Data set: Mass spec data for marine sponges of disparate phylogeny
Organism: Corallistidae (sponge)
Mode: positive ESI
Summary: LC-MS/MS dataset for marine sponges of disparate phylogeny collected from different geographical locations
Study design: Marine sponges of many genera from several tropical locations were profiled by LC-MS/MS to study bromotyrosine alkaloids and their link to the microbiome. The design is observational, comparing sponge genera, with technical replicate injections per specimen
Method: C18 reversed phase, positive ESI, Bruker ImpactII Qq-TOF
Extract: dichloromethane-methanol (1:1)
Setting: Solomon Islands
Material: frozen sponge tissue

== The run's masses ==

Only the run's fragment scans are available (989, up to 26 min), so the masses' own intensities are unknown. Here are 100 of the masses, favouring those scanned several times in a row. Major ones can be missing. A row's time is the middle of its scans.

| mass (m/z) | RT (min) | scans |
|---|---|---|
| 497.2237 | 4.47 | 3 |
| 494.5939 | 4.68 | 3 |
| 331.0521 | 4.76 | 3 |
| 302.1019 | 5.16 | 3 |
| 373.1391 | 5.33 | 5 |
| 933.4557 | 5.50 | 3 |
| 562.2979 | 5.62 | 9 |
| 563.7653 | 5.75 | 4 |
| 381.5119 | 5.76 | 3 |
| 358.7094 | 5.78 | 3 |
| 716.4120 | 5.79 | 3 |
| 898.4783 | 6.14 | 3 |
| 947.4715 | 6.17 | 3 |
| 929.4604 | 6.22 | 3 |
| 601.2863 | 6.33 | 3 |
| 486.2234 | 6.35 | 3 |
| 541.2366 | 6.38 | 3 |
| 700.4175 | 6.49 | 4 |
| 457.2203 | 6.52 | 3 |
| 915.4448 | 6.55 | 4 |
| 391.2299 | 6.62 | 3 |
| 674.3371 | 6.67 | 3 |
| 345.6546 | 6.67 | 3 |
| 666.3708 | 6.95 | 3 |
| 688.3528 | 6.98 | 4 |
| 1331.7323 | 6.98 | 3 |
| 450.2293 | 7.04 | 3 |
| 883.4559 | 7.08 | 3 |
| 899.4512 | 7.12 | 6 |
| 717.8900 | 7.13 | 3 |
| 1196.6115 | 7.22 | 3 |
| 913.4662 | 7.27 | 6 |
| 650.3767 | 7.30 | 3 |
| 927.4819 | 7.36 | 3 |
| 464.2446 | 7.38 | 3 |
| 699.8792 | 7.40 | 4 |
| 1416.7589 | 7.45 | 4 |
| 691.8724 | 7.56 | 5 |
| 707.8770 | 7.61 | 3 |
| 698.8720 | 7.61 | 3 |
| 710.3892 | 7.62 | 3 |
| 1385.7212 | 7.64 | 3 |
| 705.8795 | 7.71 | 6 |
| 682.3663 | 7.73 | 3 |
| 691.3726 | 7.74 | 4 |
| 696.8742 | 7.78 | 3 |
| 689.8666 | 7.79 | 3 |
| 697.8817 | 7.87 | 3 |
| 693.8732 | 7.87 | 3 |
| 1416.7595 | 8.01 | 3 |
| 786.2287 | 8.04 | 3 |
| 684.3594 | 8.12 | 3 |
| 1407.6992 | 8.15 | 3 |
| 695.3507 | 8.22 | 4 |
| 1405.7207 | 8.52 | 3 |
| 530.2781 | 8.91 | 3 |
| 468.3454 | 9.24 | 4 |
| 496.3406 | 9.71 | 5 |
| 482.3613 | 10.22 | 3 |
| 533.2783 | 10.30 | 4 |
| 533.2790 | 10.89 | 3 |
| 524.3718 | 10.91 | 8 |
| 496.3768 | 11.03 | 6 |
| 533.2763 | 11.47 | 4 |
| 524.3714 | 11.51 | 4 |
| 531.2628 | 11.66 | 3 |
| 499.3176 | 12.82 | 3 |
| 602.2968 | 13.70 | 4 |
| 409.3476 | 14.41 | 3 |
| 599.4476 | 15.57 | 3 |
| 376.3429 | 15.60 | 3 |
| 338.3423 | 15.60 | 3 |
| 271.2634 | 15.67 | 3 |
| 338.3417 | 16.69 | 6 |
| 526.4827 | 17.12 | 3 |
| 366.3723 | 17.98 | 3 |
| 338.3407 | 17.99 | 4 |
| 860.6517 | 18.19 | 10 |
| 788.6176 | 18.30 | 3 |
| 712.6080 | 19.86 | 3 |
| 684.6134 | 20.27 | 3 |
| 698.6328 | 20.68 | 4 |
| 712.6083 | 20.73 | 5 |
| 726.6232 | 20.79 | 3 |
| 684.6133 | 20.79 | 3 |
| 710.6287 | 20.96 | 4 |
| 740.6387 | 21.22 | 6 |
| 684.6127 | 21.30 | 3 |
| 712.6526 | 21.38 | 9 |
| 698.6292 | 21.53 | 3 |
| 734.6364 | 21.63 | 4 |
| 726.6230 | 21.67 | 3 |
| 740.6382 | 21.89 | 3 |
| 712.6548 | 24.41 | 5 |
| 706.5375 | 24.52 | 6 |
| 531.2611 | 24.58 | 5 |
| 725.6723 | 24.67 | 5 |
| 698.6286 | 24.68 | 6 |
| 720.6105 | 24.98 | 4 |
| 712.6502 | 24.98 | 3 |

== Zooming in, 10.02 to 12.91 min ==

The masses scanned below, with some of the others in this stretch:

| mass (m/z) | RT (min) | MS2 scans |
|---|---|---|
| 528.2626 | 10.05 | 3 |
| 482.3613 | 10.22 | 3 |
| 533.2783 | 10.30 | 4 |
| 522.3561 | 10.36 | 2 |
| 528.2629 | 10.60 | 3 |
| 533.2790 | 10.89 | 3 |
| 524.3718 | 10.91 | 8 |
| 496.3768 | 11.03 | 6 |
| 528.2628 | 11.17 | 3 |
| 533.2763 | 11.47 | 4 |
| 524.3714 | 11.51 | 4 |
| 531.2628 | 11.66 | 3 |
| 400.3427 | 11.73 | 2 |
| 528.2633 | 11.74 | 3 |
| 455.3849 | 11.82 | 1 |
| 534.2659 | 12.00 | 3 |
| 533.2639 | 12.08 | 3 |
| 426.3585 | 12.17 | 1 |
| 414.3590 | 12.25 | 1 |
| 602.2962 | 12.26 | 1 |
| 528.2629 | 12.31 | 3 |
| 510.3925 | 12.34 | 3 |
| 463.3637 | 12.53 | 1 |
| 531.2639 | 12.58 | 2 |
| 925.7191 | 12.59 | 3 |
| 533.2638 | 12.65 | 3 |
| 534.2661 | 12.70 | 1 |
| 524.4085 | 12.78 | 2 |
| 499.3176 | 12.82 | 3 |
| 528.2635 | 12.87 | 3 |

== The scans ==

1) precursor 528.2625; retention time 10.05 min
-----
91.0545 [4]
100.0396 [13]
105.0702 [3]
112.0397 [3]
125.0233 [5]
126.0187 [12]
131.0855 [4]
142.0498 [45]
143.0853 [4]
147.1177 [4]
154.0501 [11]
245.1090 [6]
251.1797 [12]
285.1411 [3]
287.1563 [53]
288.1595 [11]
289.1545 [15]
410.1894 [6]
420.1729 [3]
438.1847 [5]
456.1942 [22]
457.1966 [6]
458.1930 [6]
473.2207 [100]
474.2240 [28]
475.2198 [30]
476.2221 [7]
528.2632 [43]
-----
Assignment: Fragments with one fitting formula: 142.0498 C6H8NO3+, 126.0187 C5H4NO3+, 100.0396 C4H6NO2+. No formula scored well. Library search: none.

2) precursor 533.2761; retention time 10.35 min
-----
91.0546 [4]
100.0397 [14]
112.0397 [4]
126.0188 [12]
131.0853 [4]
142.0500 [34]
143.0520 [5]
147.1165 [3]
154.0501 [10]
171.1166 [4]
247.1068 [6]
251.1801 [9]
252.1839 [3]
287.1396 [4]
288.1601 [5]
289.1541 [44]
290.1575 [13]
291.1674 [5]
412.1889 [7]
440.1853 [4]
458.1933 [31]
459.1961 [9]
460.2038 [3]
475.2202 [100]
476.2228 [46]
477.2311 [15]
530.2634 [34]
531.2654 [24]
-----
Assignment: Fragments with one fitting formula: 142.0500 C6H8NO3+, 126.0188 C5H4NO3+, 100.0397 C4H6NO2+. No formula scored well. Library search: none.

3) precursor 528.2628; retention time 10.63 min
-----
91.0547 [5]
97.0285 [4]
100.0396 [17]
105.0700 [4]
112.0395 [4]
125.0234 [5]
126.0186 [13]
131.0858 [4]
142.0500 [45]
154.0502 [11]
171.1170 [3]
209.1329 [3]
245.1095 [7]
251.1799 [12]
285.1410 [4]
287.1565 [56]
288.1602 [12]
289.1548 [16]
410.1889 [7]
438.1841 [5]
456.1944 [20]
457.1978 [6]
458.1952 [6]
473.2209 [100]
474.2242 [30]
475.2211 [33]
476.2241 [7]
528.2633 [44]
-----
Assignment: Fragments with one fitting formula: 142.0500 C6H8NO3+, 126.0186 C5H4NO3+, 100.0396 C4H6NO2+. No formula scored well. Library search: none.

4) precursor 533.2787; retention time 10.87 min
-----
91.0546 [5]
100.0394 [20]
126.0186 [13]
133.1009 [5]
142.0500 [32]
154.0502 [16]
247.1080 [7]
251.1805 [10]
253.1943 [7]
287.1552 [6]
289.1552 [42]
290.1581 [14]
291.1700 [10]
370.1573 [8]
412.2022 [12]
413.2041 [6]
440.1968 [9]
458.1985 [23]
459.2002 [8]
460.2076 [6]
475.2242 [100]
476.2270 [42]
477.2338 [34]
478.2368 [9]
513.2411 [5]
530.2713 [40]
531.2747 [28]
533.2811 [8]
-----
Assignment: Fragments with one fitting formula: 142.0500 C6H8NO3+, 133.1009 C10H13+, 126.0186 C5H4NO3+, 100.0394 C4H6NO2+, 91.0546 C7H7+. No formula scored well. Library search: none.

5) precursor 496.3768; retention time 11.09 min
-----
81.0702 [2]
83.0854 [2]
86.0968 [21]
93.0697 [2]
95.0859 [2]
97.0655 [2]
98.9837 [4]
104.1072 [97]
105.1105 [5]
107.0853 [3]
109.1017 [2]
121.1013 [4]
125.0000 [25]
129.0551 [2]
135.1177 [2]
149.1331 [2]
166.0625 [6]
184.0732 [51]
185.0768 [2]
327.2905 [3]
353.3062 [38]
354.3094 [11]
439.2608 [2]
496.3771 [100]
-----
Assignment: A weak lead: LPC O-17:0, C25H54NO6P, [M+H]+. Estimated probability 0.66.
Peak formulas, by exact mass: 496.3771 = precursor; 353.3062 = C22H41O3+; 184.0732 = C5H15NO4P+; 166.0625 = C5H13NO3P+; 125.0000 = C2H6O4P+; 121.1013 = C9H13+; 104.1072 = C5H14NO+; 86.0968 = C5H12N+

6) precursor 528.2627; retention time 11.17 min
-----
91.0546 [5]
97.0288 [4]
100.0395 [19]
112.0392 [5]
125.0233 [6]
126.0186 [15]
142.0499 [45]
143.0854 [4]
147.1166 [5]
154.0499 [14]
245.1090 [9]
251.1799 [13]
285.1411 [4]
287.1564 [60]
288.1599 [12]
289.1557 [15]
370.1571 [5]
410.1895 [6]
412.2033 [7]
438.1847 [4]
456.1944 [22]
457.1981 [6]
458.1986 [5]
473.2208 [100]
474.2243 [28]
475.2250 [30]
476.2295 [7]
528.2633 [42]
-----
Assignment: Fragments with one fitting formula: 142.0499 C6H8NO3+, 126.0186 C5H4NO3+, 112.0392 C5H6NO2+, 100.0395 C4H6NO2+. No formula scored well. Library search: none.

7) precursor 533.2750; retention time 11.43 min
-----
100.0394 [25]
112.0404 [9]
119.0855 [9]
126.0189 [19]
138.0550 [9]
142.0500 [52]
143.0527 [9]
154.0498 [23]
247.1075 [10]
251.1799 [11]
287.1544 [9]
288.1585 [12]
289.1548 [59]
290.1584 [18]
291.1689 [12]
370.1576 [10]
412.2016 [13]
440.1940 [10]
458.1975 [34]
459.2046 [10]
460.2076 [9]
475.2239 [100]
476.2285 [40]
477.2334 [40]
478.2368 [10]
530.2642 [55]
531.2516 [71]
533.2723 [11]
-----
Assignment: Fragments with one fitting formula: 142.0500 C6H8NO3+, 126.0189 C5H4NO3+, 119.0855 C9H11+, 112.0404 C5H6NO2+, 100.0394 C4H6NO2+. No formula scored well. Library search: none.

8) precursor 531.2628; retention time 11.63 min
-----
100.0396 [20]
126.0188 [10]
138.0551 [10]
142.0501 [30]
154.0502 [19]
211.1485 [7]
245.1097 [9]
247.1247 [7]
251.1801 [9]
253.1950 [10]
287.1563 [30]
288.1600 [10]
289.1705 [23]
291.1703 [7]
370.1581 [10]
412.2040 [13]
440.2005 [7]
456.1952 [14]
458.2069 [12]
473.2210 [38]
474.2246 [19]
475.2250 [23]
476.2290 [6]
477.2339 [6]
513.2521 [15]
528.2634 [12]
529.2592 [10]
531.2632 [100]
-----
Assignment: Mass differences fit H2O to 513.2521, 3 H2O to 477.2339, C3H9NO2 to 440.2005. Fragments with one fitting formula: 142.0501 C6H8NO3+, 126.0188 C5H4NO3+, 100.0396 C4H6NO2+. No formula scored well. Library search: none.

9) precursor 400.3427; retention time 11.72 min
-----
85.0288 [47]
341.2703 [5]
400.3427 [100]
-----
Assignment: Ion formula C23H46NO4+; adduct and structure open. Estimated probability 1.00. Likely class: Fatty Acyls.
Peak formulas, by exact mass: 400.3427 = precursor; 341.2703 = C20H37O4+; 85.0288 = C4H5O2+

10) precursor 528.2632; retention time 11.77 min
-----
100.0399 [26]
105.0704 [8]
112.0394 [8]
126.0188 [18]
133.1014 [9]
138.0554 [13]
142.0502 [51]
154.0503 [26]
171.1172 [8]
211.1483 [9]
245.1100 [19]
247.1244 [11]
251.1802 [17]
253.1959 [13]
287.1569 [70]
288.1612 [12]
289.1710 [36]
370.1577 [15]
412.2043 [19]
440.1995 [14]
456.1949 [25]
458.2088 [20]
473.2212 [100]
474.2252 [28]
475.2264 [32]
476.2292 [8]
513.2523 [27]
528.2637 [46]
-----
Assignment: Fragments with one fitting formula: 171.1172 C13H15+, 142.0502 C6H8NO3+, 133.1014 C10H13+, 126.0188 C5H4NO3+, 112.0394 C5H6NO2+, 105.0704 C8H9+, 100.0399 C4H6NO2+. No formula scored well. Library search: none.

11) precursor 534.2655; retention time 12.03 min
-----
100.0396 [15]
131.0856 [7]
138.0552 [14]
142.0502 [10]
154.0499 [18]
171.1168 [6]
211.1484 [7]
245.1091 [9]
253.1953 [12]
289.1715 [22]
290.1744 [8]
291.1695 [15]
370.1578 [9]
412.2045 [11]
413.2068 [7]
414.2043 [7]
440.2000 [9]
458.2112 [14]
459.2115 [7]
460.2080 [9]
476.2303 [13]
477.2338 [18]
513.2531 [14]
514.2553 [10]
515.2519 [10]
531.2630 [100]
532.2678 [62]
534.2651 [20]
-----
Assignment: Fragments with one fitting formula: 171.1168 C13H15+, 142.0502 C6H8NO3+, 131.0856 C10H11+, 100.0396 C4H6NO2+. No formula scored well. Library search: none.

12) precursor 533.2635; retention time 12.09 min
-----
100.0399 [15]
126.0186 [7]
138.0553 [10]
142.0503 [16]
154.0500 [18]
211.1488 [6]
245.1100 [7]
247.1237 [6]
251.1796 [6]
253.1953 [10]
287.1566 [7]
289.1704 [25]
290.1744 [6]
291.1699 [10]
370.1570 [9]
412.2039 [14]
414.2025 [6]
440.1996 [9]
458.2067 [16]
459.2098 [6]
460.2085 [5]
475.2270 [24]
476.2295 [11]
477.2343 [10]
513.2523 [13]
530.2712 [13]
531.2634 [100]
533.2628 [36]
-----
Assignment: Fragments with one fitting formula: 142.0503 C6H8NO3+, 126.0186 C5H4NO3+, 100.0399 C4H6NO2+. No formula scored well. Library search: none.

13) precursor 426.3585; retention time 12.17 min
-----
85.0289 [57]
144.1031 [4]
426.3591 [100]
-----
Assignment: Ion formula C25H48NO4+; adduct and structure open. Estimated probability 1.00. Likely class: Fatty Acyls.
Peak formulas, by exact mass: 426.3591 = precursor; 144.1031 = C7H14NO2+; 85.0289 = C4H5O2+

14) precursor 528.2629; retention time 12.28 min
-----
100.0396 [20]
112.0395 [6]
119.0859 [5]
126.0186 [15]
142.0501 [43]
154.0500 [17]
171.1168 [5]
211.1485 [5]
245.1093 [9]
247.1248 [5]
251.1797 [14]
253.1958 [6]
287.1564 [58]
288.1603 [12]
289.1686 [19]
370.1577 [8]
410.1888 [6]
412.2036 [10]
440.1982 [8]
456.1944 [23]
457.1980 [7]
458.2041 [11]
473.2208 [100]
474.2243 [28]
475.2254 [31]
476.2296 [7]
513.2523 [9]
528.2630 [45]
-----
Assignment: Fragments with one fitting formula: 171.1168 C13H15+, 142.0501 C6H8NO3+, 126.0186 C5H4NO3+, 119.0859 C9H11+, 112.0395 C5H6NO2+, 100.0396 C4H6NO2+. No formula scored well. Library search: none.

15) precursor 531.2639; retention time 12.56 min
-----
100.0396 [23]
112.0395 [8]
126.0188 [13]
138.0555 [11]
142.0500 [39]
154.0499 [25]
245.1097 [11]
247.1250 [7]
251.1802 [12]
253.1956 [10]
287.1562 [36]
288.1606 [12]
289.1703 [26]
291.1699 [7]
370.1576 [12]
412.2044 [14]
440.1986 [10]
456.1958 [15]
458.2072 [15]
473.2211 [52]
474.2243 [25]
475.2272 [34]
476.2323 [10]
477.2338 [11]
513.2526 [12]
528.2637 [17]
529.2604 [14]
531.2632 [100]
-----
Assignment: Mass differences fit H2O to 513.2526, 3 H2O to 477.2338, C3H9NO2 to 440.1986. Formula candidates: C35H35N2O3+, score 0.53. Top candidate: [M+H]+ of C35H34N2O3. Assuming C35H35N2O3+: fragment formulas: 513.2526 C35H33N2O2+, 475.2272 C33H31O3+, 473.2211 C32H29N2O2+, 456.1958 C32H26NO2+, 440.1986 C32H26NO+, 370.1576 C28H20N+, 291.1699 C16H23N2O3+, 289.1703 C20H21N2+, 287.1562 C20H19N2+, 253.1956 C19H25+, 251.1802 C19H23+, 247.1250 C17H15N2+, 154.0499 C7H8NO3+, 142.0500 C6H8NO3+, 138.0555 C7H8NO2+, 126.0188 C5H4NO3+, 112.0395 C5H6NO2+, 100.0396 C4H6NO2+. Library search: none.

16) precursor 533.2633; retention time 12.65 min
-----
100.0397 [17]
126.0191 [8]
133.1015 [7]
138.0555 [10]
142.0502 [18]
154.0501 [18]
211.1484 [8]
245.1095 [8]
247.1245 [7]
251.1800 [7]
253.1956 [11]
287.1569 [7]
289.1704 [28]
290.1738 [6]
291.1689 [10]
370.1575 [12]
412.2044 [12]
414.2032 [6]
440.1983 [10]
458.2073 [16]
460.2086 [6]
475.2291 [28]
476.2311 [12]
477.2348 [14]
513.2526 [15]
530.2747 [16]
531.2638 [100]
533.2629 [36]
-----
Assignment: Fragments with one fitting formula: 142.0502 C6H8NO3+, 133.1015 C10H13+, 126.0191 C5H4NO3+, 100.0397 C4H6NO2+. No formula scored well. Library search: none.

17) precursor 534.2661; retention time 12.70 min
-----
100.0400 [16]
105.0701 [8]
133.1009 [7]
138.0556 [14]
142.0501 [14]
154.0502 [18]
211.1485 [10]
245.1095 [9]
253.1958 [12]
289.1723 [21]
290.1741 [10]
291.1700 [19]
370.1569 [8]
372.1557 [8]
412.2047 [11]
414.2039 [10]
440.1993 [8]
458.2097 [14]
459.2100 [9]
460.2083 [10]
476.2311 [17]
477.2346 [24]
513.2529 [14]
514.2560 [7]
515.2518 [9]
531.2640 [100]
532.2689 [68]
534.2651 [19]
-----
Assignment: Fragments with one fitting formula: 142.0501 C6H8NO3+, 138.0556 C7H8NO2+, 133.1009 C10H13+, 105.0701 C8H9+, 100.0400 C4H6NO2+. No formula scored well. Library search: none.

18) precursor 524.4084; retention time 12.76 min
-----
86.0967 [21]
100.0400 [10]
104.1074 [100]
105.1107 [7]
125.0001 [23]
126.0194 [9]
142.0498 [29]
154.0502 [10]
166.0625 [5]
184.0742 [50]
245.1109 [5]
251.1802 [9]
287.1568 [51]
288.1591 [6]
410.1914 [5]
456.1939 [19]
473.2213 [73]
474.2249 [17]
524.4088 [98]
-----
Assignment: A weak lead: LPC O-19:0, C27H58NO6P, [M+H]+. Estimated probability 0.62.
Peak formulas, by exact mass: 524.4088 = precursor; 251.1802 = C19H23+; 184.0742 = C5H15NO4P+; 166.0625 = C5H13NO3P+; 154.0502 = C7H8NO3+; 142.0498 = C6H8NO3+; 126.0194 = C5H4NO3+; 125.0001 = C2H6O4P+; 104.1074 = C5H14NO+; 100.0400 = C4H6NO2+; 86.0967 = C5H12N+

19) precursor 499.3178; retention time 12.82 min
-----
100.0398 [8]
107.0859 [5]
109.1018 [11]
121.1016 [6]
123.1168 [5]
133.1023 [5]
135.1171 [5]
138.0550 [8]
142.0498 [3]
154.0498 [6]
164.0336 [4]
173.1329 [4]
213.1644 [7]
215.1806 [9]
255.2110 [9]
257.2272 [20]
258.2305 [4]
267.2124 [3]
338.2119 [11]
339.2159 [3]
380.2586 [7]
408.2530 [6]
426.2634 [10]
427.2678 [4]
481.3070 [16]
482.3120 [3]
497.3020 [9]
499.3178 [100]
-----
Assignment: C29H43N2O5+; most likely C29H42N2O5 as [M+H]+. No structure assigned. Estimated probability 0.89.
Peak formulas, by exact mass: 499.3178 = precursor; 481.3070 = C29H41N2O4+; 426.2634 = C26H36NO4+; 408.2530 = C26H34NO3+; 380.2586 = C25H34NO2+; 338.2119 = C22H28NO2+; 267.2124 = C20H27+; 257.2272 = C19H29+; 255.2110 = C19H27+; 215.1806 = C16H23+; 213.1644 = C16H21+; 173.1329 = C13H17+; 164.0336 = C8H6NO3+; 154.0498 = C7H8NO3+; 142.0498 = C6H8NO3+; 138.0550 = C7H8NO2+; 135.1171 = C10H15+; 133.1023 = C10H13+; 123.1168 = C9H15+; 121.1016 = C9H13+; 109.1018 = C8H13+; 107.0859 = C8H11+; 100.0398 = C4H6NO2+

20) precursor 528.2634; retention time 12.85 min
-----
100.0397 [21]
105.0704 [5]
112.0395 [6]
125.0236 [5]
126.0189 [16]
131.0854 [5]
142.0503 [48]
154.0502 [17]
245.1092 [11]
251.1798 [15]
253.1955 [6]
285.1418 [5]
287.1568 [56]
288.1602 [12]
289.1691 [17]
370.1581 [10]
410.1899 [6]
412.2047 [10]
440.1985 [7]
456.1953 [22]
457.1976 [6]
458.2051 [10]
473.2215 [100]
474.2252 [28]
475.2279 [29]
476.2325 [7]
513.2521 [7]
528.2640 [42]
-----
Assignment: Fragments with one fitting formula: 142.0503 C6H8NO3+, 126.0189 C5H4NO3+, 112.0395 C5H6NO2+, 105.0704 C8H9+, 100.0397 C4H6NO2+. No formula scored well. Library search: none.

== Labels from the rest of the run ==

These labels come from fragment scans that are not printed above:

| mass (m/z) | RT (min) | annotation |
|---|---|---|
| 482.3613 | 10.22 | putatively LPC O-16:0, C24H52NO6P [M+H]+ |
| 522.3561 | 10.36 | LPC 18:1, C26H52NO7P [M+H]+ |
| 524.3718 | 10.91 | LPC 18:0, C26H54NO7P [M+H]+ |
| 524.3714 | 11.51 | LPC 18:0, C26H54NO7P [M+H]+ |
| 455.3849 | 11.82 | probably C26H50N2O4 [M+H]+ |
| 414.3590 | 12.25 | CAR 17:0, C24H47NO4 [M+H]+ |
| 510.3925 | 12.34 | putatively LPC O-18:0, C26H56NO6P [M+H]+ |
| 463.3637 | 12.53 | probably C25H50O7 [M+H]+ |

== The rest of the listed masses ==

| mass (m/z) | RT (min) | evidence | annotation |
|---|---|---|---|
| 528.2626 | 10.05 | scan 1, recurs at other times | unlabelled (perhaps background, or a peak's tail) |
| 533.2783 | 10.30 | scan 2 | unlabelled |
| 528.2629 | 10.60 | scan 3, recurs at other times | unlabelled (perhaps background, or a peak's tail) |
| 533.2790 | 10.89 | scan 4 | unlabelled |
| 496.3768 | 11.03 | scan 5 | tentatively LPC O-17:0, C25H54NO6P [M+H]+ |
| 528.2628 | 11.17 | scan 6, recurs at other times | unlabelled (perhaps background, or a peak's tail) |
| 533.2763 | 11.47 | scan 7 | unlabelled |
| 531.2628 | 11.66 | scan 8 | unlabelled |
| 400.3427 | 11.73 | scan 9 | C23H46NO4+ |
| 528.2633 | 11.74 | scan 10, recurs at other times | unlabelled (perhaps background, or a peak's tail) |
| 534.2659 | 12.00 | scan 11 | unlabelled |
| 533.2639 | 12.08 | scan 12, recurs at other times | unlabelled (perhaps background, or a peak's tail) |
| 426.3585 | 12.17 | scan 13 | C25H48NO4+ |
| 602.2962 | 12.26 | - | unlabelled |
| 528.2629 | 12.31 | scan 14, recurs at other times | unlabelled (perhaps background, or a peak's tail) |
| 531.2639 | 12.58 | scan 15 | unlabelled |
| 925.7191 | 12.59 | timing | probably [2M+H]+ of the molecule that gives 463.3637 (C25H50O7) |
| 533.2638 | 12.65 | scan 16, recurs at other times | unlabelled (perhaps background, or a peak's tail) |
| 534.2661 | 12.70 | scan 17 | unlabelled |
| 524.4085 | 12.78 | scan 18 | tentatively LPC O-19:0, C27H58NO6P [M+H]+ |
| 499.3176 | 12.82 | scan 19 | probably C29H42N2O5 [M+H]+ |
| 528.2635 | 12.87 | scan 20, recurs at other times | unlabelled (perhaps background, or a peak's tail) |

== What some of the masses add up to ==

- At 12.53 min, 2 masses probably come from one molecule, C25H50O7: 463.3637 [M+H]+ and 925.7191 [2M+H]+.